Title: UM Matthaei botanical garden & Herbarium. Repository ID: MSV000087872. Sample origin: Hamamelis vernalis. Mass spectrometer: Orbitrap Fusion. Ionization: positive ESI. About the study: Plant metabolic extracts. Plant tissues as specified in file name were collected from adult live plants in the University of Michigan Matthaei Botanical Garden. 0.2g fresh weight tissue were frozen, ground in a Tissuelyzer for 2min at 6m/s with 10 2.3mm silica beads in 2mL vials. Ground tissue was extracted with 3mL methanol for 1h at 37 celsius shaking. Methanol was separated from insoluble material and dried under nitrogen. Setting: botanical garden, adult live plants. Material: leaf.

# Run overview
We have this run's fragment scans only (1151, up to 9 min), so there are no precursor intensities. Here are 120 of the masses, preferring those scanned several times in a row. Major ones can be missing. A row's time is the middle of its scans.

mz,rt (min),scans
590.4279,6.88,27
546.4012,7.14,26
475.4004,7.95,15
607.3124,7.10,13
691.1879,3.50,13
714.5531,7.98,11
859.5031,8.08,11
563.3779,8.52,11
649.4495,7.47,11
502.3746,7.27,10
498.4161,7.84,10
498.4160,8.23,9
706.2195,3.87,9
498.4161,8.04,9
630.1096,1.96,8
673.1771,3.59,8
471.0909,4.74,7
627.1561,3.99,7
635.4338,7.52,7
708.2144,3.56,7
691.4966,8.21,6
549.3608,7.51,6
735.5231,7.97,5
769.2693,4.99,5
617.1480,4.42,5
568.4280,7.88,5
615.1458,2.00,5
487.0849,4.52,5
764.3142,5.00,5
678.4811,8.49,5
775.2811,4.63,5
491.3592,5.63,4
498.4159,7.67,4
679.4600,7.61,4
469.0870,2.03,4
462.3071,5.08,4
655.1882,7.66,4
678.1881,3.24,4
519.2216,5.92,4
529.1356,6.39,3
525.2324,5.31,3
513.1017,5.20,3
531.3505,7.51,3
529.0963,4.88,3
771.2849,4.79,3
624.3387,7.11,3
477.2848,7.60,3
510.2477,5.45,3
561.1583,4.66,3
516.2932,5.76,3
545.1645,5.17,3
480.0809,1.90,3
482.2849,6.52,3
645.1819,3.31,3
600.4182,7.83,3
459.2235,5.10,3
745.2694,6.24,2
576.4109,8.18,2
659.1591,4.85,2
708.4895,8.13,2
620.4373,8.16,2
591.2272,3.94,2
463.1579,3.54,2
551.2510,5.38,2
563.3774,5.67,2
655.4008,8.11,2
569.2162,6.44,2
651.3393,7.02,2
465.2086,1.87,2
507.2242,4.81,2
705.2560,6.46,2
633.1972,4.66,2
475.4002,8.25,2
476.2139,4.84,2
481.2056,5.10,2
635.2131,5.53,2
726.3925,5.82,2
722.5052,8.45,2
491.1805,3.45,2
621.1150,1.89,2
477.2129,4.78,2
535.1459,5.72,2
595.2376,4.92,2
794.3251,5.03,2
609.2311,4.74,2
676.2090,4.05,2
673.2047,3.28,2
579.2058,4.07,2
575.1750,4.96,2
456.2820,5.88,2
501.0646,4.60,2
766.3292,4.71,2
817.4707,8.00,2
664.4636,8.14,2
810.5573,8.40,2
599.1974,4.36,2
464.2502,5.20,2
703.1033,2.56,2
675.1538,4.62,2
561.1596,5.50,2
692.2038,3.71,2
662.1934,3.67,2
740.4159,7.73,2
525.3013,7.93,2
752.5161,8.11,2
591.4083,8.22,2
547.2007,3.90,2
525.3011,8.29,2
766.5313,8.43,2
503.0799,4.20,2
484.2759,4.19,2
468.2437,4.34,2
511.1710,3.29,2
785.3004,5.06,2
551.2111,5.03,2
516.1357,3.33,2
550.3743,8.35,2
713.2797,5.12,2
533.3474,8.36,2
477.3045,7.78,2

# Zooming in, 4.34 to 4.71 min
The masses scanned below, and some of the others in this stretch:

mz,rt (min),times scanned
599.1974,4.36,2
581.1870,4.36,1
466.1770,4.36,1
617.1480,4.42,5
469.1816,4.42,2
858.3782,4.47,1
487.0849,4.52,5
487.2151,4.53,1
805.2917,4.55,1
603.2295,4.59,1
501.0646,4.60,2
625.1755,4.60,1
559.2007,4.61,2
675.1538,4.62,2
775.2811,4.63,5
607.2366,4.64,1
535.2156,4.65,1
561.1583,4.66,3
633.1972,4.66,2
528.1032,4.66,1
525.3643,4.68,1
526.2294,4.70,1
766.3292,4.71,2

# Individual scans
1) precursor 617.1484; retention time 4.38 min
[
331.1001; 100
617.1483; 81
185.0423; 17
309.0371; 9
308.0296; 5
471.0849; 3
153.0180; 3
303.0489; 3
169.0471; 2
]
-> [M+Na]+ of C27H30O15; probably kaempferol-3-O-rutinoside, CC1OC(OCC2OC(Oc3c(-c4ccc(O)cc4)oc4cc(O)cc(O)c4c3=O)C(O)C(O)C2O)C(O)C(O)C1O or a near isomer. Confidence 0.82.
Assigned peaks: 185.0423 = C6H10NaO5+; 309.0371 = C15H10NaO6+; 331.1001 = C12H20NaO9+; 617.1483 = C27H30NaO15+ (precursor)

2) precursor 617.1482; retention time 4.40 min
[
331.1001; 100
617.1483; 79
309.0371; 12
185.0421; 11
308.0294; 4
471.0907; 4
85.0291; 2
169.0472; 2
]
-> [M+Na]+ of C27H30O15; probably kaempferol-3-O-rutinoside, CC1OC(OCC2OC(Oc3c(-c4ccc(O)cc4)oc4cc(O)cc(O)c4c3=O)C(O)C(O)C2O)C(O)C(O)C1O or a near isomer. Confidence 0.83.
Assigned peaks: 185.0421 = C6H10NaO5+; 309.0371 = C15H10NaO6+; 331.1001 = C12H20NaO9+; 617.1483 = C27H30NaO15+ (precursor)

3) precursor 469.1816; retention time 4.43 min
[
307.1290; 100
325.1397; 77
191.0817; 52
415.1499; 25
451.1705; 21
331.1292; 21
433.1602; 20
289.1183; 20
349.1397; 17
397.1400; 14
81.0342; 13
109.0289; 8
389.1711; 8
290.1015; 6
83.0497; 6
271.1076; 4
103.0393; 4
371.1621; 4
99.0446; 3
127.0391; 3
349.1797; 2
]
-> Best ion formula, uncertain: C21H29N2O10+. Confidence 0.85.
Assigned peaks: 81.0342 = C5H5O+; 83.0497 = C5H7O+; 103.0393 = C4H7O3+; 109.0289 = C6H5O2+; 191.0817 = C10H11N2O2+; 271.1076 = C15H15N2O3+; 289.1183 = C15H17N2O4+; 307.1290 = C15H19N2O5+; 325.1397 = C15H21N2O6+; 331.1292 = C17H19N2O5+; 349.1397 = C17H21N2O6+; 371.1621 = C20H23N2O5+; 389.1711 = C20H25N2O6+ loss of CH4O4; 397.1400 = C21H21N2O6+; 415.1499 = C21H23N2O7+ loss of 3 H2O; 433.1602 = C21H25N2O8+ loss of 2 H2O; 451.1705 = C21H27N2O9+ loss of H2O

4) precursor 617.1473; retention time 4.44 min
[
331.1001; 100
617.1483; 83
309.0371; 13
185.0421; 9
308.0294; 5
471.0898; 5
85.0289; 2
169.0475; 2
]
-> [M+Na]+ of C27H30O15; probably kaempferol-3-O-rutinoside, CC1OC(OCC2OC(Oc3c(-c4ccc(O)cc4)oc4cc(O)cc(O)c4c3=O)C(O)C(O)C2O)C(O)C(O)C1O or a near isomer. Confidence 0.83.
Assigned peaks: 185.0421 = C6H10NaO5+; 309.0371 = C15H10NaO6+; 331.1001 = C12H20NaO9+; 471.0898 = C21H20NaO11+; 617.1483 = C27H30NaO15+ (precursor)

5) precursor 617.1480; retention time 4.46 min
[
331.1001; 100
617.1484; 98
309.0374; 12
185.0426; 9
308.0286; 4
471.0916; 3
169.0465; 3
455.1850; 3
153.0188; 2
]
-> [M+Na]+ of C27H30O15; probably kaempferol-3-O-rutinoside, CC1OC(OCC2OC(Oc3c(-c4ccc(O)cc4)oc4cc(O)cc(O)c4c3=O)C(O)C(O)C2O)C(O)C(O)C1O or a near isomer. Confidence 0.82.
Assigned peaks: 185.0426 = C6H10NaO5+; 309.0374 = C15H10NaO6+; 331.1001 = C12H20NaO9+; 617.1484 = C27H30NaO15+ (precursor)

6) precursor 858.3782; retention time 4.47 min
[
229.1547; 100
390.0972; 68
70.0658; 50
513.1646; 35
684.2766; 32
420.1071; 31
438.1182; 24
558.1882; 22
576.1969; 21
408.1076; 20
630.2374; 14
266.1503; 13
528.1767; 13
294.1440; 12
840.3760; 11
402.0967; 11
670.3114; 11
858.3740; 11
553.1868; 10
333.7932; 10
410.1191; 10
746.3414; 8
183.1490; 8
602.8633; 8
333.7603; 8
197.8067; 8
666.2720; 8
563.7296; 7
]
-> Best ion formula, uncertain: C41H56N5O15+. This ion alone may not settle the call. Confidence 0.73.
Assigned peaks: 70.0658 = C4H8N+; 183.1490 = C10H19N2O+; 229.1547 = C11H21N2O3+; 266.1503 = C13H20N3O3+; 528.1767 = C26H28N2O10+•; 558.1882 = C18H32N5O15+; 630.2374 = C26H38N4O14+•; 666.2720 = C39H40NO9+; 858.3740 = C41H56N5O15+ (precursor)

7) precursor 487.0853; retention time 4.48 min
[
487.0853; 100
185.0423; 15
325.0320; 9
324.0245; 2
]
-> [M+Na]+ of C21H20O12; a weak lead is Hyperoside, O=c1c(OC2OC(CO)C(O)C(O)C2O)c(-c2ccc(O)c(O)c2)oc2cc(O)cc(O)c12 or something close to it. Confidence 0.65.
Assigned peaks: 185.0423 = C6H10NaO5+; 324.0245 = C15H9NaO7+•; 325.0320 = C15H10NaO7+; 487.0853 = C21H20NaO12+ (precursor)

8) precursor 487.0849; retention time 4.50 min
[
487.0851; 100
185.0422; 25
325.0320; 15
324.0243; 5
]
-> [M+Na]+ of C21H20O12; a weak lead is Hyperoside, O=c1c(OC2OC(CO)C(O)C(O)C2O)c(-c2ccc(O)c(O)c2)oc2cc(O)cc(O)c12 or something close to it. Confidence 0.65.
Assigned peaks: 185.0422 = C6H10NaO5+; 324.0243 = C15H9NaO7+•; 325.0320 = C15H10NaO7+; 487.0851 = C21H20NaO12+ (precursor)

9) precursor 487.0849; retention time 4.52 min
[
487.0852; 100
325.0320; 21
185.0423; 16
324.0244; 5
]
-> [M+Na]+ of C21H20O12; a weak lead is Hyperoside, O=c1c(OC2OC(CO)C(O)C(O)C2O)c(-c2ccc(O)c(O)c2)oc2cc(O)cc(O)c12 or something close to it. Confidence 0.65.
Assigned peaks: 185.0423 = C6H10NaO5+; 324.0244 = C15H9NaO7+•; 325.0320 = C15H10NaO7+; 487.0852 = C21H20NaO12+ (precursor)

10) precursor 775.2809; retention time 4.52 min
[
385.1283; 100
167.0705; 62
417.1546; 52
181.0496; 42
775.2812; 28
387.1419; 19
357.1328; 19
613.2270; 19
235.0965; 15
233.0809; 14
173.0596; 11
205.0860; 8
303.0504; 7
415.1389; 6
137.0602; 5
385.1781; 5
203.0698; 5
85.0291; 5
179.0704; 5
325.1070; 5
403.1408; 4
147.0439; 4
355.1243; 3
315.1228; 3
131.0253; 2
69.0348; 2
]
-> Composition C38H47O17+; not identified further. Confidence 0.97.
Assigned peaks: 85.0291 = C4H5O2+; 137.0602 = C8H9O2+; 167.0705 = C9H11O3+; 173.0596 = C11H9O2+; 179.0704 = C10H11O3+; 181.0496 = C9H9O4+; 205.0860 = C12H13O3+; 233.0809 = C13H13O4+; 235.0965 = C13H15O4+; 303.0504 = C15H11O7+; 325.1070 = C19H17O5+; 357.1328 = C20H21O6+; 385.1283 = C21H21O7+; 403.1408 = C21H23O8+; 415.1389 = C22H23O8+; 417.1546 = C22H25O8+; 613.2270 = C32H37O12+; 775.2812 = C38H47O17+ (precursor)

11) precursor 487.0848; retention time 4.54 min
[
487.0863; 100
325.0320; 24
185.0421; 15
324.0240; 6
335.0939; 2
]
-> [M+Na]+ of C21H20O12; a weak lead is Hyperoside, O=c1c(OC2OC(CO)C(O)C(O)C2O)c(-c2ccc(O)c(O)c2)oc2cc(O)cc(O)c12 or something close to it. Confidence 0.65.
Assigned peaks: 185.0421 = C6H10NaO5+; 324.0240 = C15H9NaO7+•; 325.0320 = C15H10NaO7+; 335.0939 = C20H15O5+; 487.0863 = C21H20NaO12+ (precursor)

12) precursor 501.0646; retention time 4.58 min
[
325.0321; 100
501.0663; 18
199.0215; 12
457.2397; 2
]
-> Composition C21H18NaO13+; not identified further. Confidence 0.99.
Assigned peaks: 199.0215 = C6H8NaO6+; 325.0321 = C15H10NaO7+; 501.0663 = C21H18NaO13+ (precursor)

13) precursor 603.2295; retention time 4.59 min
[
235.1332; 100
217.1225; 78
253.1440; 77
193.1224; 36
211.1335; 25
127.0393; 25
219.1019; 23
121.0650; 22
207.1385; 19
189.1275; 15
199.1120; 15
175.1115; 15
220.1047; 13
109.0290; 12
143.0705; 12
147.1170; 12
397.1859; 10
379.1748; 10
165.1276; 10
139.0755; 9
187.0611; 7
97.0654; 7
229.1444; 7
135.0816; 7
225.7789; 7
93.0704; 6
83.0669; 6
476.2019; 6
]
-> Best ion formula, uncertain: C27H39O15+. Confidence 0.60.
Assigned peaks: 93.0704 = C7H9+; 97.0654 = C6H9O+; 109.0290 = C6H5O2+; 121.0650 = C8H9O+; 127.0393 = C6H7O3+; 135.0816 = C9H11O+; 139.0755 = C8H11O2+; 143.0705 = C7H11O3+; 147.1170 = C11H15+; 165.1276 = C11H17O+; 175.1115 = C12H15O+; 187.0611 = C8H11O5+; 189.1275 = C13H17O+; 193.1224 = C12H17O2+; 199.1120 = C14H15O+; 207.1385 = C13H19O2+; 211.1335 = C12H19O3+; 217.1225 = C14H17O2+; 219.1019 = C13H15O3+; 229.1444 = C12H21O4+; 235.1332 = C14H19O3+; 253.1440 = C14H21O4+; 379.1748 = C20H27O7+; 397.1859 = C20H29O8+

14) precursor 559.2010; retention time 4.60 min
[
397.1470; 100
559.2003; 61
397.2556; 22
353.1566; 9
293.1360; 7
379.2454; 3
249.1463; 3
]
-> Ion C23H36NaO14+, likely [M+Na]+ of C23H36O14; structure open. Confidence 0.96.
Assigned peaks: 293.1360 = C14H22NaO5+; 353.1566 = C16H26NaO7+; 397.1470 = C17H26NaO9+; 559.2003 = C23H36NaO14+ (precursor)

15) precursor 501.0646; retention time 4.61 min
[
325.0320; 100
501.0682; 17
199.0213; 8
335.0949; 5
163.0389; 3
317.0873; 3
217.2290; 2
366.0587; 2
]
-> [M+Na]+ of C21H18O13; a weak lead is Quercetin 7-glucuronide, O=C(O)C1OC(Oc2cc(O)c3c(=O)c(O)c(-c4ccc(O)c(O)c4)oc3c2)C(O)C(O)C1O or something close to it. Confidence 0.51.
Assigned peaks: 199.0213 = C6H8NaO6+; 325.0320 = C15H10NaO7+; 501.0682 = C21H18NaO13+ (precursor)

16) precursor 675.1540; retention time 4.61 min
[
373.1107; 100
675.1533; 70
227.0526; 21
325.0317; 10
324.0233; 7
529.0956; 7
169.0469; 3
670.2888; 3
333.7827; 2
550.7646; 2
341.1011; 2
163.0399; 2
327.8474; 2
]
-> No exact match. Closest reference: RUTIN, CC1OC(OCC2OC(Oc3c(-c4ccc(O)c(O)c4)oc4cc(O)cc(O)c4c3=O)C(O)C(O)C2O)C(O)C(O)C1O ([M+Na]+ 633.1426), shifted by +42.0106 (+C2H2O). Likely C29H32O17, observed as [M+Na]+. The formula is firmer than the structure.
Assigned peaks: 169.0469 = C6H10NaO4+; 227.0526 = C8H12NaO6+; 325.0317 = C15H10NaO7+; 373.1107 = C14H22NaO10+; 529.0956 = C23H22NaO13+; 675.1533 = C29H32NaO17+ (precursor)

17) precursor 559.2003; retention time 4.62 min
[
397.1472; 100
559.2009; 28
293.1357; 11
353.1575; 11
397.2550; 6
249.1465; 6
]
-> Ion C23H36NaO14+, likely [M+Na]+ of C23H36O14; structure open. Confidence 0.96.
Assigned peaks: 249.1465 = C13H22NaO3+; 293.1357 = C14H22NaO5+; 353.1575 = C16H26NaO7+; 397.1472 = C17H26NaO9+; 559.2009 = C23H36NaO14+ (precursor)

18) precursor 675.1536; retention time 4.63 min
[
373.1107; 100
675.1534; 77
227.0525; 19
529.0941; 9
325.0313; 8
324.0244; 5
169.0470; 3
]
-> Ion C29H32NaO17+, likely [M+Na]+ of C29H32O17; structure open. Confidence 0.99.
Assigned peaks: 227.0525 = C8H12NaO6+; 373.1107 = C14H22NaO10+; 675.1534 = C29H32NaO17+ (precursor)
Ranked candidates for C29H32O17 [M+Na]+: CC(=O)OC1C(Oc2c(-c3ccc(O)c(O)c3)oc3cc(O)cc(O)c3c2=O)OC(COC2OC(C)C(O)C(O)C2O)C(O)C1O: 12%; none of these: 88%

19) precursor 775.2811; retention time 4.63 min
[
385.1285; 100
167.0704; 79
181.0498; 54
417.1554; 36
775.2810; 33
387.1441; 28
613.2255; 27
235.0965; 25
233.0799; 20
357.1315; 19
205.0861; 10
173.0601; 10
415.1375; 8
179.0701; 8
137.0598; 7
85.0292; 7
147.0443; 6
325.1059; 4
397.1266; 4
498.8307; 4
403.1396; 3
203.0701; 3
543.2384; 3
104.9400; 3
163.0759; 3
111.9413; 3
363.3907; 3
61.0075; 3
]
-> Composition C38H47O17+; not identified further. Confidence 0.97.
Assigned peaks: 85.0292 = C4H5O2+; 137.0598 = C8H9O2+; 147.0443 = C9H7O2+; 167.0704 = C9H11O3+; 173.0601 = C11H9O2+; 179.0701 = C10H11O3+; 181.0498 = C9H9O4+; 205.0861 = C12H13O3+; 235.0965 = C13H15O4+; 385.1285 = C21H21O7+; 387.1441 = C21H23O7+; 417.1554 = C22H25O8+; 775.2810 = C38H47O17+ (precursor)

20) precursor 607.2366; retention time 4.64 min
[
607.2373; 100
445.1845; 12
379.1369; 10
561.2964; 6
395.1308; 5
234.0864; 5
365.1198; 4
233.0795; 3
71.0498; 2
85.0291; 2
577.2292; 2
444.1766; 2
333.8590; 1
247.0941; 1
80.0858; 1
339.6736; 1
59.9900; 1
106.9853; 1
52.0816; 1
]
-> Ion C28H40NaO13+, likely [M+Na]+ of C28H40O13; structure open. Confidence 0.95.
Assigned peaks: 71.0498 = C4H7O+; 85.0291 = C4H5O2+; 233.0795 = C11H14NaO4+; 234.0864 = C11H15NaO4+•; 247.0941 = C12H16NaO4+; 379.1369 = C17H24NaO8+; 395.1308 = C17H24NaO9+; 444.1766 = C22H29NaO8+•; 445.1845 = C22H30NaO8+; 577.2292 = C27H38NaO12+ loss of CH2O; 607.2373 = C28H40NaO13+ (precursor)
Ranked candidates for C28H40O13 [M+Na]+: COc1cc(CCCO)cc(OC)c1OC(CO)Cc1cc(OC)c(OC2OC(CO)C(O)C(O)C2O)c(OC)c1: 52%; none of these: 48%

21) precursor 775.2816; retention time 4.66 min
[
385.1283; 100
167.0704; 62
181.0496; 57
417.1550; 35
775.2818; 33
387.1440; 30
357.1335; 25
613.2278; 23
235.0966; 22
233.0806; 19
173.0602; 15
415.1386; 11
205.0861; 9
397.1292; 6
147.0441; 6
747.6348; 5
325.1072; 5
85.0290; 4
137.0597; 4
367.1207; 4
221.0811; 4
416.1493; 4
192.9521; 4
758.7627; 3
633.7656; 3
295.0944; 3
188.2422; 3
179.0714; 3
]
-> Composition C38H47O17+; not identified further. Confidence 0.97.
Assigned peaks: 85.0290 = C4H5O2+; 137.0597 = C8H9O2+; 147.0441 = C9H7O2+; 167.0704 = C9H11O3+; 173.0602 = C11H9O2+; 181.0496 = C9H9O4+; 205.0861 = C12H13O3+; 221.0811 = C12H13O4+; 233.0806 = C13H13O4+; 235.0966 = C13H15O4+; 325.1072 = C19H17O5+; 357.1335 = C20H21O6+; 385.1283 = C21H21O7+; 387.1440 = C21H23O7+; 397.1292 = C22H21O7+; 415.1386 = C22H23O8+; 417.1550 = C22H25O8+; 613.2278 = C32H37O12+; 775.2818 = C38H47O17+ (precursor)

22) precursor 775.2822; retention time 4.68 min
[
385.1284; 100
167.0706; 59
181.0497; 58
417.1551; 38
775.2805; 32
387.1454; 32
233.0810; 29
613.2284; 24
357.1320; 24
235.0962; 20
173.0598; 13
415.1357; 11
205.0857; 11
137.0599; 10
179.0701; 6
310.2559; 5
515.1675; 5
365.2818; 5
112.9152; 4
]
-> Composition C38H47O17+; not identified further. Confidence 0.97.
Assigned peaks: 137.0599 = C8H9O2+; 167.0706 = C9H11O3+; 173.0598 = C11H9O2+; 179.0701 = C10H11O3+; 181.0497 = C9H9O4+; 205.0857 = C12H13O3+; 233.0810 = C13H13O4+; 235.0962 = C13H15O4+; 385.1284 = C21H21O7+; 387.1454 = C21H23O7+; 415.1357 = C29H19O3+; 417.1551 = C22H25O8+; 613.2284 = C32H37O12+; 775.2805 = C38H47O17+ (precursor)

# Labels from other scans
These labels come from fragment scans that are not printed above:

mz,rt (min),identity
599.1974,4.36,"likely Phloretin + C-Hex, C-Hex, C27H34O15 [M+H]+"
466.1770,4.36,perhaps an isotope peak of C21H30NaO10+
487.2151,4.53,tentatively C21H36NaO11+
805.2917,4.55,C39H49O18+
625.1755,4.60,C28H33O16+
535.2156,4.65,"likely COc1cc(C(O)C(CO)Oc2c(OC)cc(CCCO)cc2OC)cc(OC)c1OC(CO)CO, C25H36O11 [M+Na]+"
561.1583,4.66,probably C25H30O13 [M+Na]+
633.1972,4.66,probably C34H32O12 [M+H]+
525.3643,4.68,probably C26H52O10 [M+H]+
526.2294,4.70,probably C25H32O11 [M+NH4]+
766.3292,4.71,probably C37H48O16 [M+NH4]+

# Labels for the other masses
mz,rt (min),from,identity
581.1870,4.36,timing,"probably [M+H-H2O]+ of the molecule that gives 599.1974 (likely Phloretin + C-Hex, C-Hex)"
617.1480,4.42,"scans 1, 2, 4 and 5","likely kaempferol-3-O-rutinoside or an isomer, C27H30O15 [M+Na]+"
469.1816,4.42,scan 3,tentatively C21H29N2O10+
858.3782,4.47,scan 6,tentatively C41H56N5O15+
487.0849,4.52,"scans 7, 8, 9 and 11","tentatively Hyperoside or an isomer, C21H20O12 [M+Na]+"
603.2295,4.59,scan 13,tentatively C27H39O15+
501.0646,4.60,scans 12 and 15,"tentatively Quercetin 7-glucuronide or an isomer, C21H18O13 [M+Na]+"
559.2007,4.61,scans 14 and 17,probably C23H36O14 [M+Na]+
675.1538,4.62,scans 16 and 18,probably C29H32O17 [M+Na]+
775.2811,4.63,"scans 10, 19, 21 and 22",C38H47O17+
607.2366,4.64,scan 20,probably C28H40O13 [M+Na]+
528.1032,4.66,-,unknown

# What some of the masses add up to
- At 4.36 min, 2 masses probably come from one molecule, likely Phloretin + C-Hex, C-Hex (C27H34O15): 599.1974 [M+H]+ and 581.1870 [M+H-H2O]+.